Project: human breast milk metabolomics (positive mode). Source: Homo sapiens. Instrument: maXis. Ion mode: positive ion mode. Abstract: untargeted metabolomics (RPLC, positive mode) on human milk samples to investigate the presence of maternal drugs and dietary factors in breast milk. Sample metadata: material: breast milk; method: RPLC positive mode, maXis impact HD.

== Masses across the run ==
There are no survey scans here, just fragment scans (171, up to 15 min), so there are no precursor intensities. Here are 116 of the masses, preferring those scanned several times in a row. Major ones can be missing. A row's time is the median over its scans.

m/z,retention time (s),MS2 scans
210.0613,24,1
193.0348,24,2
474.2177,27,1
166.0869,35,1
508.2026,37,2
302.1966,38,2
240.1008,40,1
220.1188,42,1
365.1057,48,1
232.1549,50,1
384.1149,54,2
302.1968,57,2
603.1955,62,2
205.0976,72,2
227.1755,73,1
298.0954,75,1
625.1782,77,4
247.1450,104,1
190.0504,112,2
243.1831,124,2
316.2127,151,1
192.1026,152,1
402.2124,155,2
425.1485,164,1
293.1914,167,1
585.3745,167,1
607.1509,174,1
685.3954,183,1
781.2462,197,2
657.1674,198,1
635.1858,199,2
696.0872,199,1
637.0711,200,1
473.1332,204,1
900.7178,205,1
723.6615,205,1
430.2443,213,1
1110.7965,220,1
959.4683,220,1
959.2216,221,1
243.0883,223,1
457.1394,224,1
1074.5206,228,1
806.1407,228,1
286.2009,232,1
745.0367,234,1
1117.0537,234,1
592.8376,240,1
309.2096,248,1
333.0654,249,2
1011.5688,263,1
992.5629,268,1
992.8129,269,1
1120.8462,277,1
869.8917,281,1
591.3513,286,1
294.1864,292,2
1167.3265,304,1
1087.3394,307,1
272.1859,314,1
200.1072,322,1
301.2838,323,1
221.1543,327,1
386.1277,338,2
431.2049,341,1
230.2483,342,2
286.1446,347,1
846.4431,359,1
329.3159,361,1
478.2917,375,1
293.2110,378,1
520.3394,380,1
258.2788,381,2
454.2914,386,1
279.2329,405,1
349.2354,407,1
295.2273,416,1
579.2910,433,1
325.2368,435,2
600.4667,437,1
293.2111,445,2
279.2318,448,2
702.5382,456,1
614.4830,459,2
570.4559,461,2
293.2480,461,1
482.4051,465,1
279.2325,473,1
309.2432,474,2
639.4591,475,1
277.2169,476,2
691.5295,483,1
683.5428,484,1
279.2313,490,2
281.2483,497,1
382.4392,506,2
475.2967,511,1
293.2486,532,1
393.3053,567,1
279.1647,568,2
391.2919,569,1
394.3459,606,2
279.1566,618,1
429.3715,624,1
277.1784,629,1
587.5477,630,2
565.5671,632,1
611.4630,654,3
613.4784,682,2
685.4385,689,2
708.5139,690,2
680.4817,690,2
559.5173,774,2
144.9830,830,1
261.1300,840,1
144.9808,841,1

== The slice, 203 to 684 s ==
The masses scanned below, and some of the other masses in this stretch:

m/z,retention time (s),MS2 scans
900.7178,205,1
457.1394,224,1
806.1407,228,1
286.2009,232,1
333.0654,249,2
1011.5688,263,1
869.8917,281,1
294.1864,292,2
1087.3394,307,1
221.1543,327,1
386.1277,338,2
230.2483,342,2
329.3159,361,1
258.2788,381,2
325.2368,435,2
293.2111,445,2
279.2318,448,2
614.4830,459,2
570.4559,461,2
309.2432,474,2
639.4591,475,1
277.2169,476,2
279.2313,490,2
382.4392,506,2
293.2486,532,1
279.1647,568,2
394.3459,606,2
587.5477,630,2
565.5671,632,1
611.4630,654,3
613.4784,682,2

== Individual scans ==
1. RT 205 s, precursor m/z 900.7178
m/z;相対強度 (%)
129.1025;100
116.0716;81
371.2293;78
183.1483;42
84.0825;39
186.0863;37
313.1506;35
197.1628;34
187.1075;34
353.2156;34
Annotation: Low-mass fragments fit 116.0716 C5H10NO2+, 84.0825 C5H10N+. Possible markers: 84.0825 (lysine or pipecolate immonium).

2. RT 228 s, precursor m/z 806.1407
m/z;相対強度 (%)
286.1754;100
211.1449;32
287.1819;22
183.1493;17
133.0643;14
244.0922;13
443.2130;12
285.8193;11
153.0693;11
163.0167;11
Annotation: Unassigned.

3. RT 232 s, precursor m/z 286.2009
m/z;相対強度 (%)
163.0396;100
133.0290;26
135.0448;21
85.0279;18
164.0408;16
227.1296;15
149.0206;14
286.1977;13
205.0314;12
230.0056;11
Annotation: Best ion formula, uncertain: C15H28NO4+. A better scan would help confirm this. Much of the strong signal is not assigned to this ion.

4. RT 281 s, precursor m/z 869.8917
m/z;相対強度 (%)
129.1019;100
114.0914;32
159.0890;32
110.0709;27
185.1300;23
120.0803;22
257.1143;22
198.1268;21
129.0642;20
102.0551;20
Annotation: Low-mass fragments fit 102.0551 C4H8NO2+.

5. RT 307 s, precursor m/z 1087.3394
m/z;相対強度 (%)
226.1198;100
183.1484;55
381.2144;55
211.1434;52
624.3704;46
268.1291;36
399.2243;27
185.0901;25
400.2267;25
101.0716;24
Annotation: Low-mass fragments fit 101.0716 C4H9N2O+.

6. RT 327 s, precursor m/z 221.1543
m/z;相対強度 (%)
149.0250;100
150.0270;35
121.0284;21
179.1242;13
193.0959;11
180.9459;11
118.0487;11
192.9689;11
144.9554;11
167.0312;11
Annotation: Best ion formula, uncertain: C14H21O2+. A better scan would help confirm this. Much of the strong signal is not assigned to this ion.

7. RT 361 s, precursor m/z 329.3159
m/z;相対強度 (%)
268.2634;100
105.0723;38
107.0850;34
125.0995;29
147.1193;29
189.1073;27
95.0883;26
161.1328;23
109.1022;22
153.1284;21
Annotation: Low-mass fragments fit 109.1022 C8H13+.

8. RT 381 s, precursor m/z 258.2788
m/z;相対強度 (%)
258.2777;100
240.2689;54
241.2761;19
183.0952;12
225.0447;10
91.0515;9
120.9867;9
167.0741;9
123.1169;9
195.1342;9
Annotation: Best ion formula, uncertain: C16H36NO+.

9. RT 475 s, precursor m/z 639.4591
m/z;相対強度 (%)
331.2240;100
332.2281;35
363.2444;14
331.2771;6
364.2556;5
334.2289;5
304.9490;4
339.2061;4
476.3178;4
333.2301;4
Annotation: Tentatively the lipid FA 18:3;O methyl ester (C19H32O3, [2M+Na]+). This ion alone may not settle the call.
Assigned peaks: m/z 331.2240 C19H32NaO3+

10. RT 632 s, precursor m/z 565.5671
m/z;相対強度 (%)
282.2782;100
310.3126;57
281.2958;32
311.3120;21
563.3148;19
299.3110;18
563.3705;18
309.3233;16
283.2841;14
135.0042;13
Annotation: Best ion formula, uncertain: C36H73N2O2+.
Chance of each structure for C36H72N2O2 [M+H]+: N-[2-(hexadecanoylamino)ethyl]octadecanamide, CCCCCCCCCCCCCCCCCC(=O)NCCNC(=O)CCCCCCCCCCCCCCC (38%) | not listed (62%)
Assigned peaks: m/z 281.2958 C18H37N2+ | m/z 282.2782 C18H36NO+ | m/z 310.3126 C20H40NO+

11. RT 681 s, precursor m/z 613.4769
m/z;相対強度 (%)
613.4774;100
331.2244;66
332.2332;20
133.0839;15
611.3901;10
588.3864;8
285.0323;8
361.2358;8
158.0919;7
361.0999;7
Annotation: Unassigned.

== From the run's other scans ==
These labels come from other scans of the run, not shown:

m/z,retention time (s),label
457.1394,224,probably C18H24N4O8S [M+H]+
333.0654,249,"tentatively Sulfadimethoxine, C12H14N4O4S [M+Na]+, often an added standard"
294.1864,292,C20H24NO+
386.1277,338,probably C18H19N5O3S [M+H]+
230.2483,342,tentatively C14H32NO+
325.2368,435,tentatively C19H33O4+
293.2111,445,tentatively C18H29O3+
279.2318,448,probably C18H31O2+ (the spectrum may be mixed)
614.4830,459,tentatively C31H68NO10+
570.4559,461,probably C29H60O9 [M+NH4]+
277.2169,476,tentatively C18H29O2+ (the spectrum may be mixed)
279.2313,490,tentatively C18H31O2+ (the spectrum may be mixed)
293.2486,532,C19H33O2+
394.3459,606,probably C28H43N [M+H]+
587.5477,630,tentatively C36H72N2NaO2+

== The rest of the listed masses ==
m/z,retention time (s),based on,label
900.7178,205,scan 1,no label
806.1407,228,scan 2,no label
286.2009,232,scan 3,tentatively C15H28NO4+ (the spectrum may be mixed)
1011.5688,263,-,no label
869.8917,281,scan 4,no label
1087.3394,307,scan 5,no label
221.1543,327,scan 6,tentatively C14H21O2+ (the spectrum may be mixed)
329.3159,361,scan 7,no label
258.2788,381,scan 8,tentatively C16H36NO+
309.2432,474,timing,probably [M+H]+ of the molecule that gives 639.4591 (tentatively FA 18:3;O methyl ester)
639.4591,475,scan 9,"tentatively FA 18:3;O methyl ester, C19H32O3 [2M+Na]+"
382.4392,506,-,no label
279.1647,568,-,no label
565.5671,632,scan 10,tentatively C36H73N2O2+
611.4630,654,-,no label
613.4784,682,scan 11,no label

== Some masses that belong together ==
- At 475 s, 2 masses probably come from one molecule, tentatively FA 18:3;O methyl ester (C19H32O3): 639.4591 [2M+Na]+ and 309.2432 [M+H]+.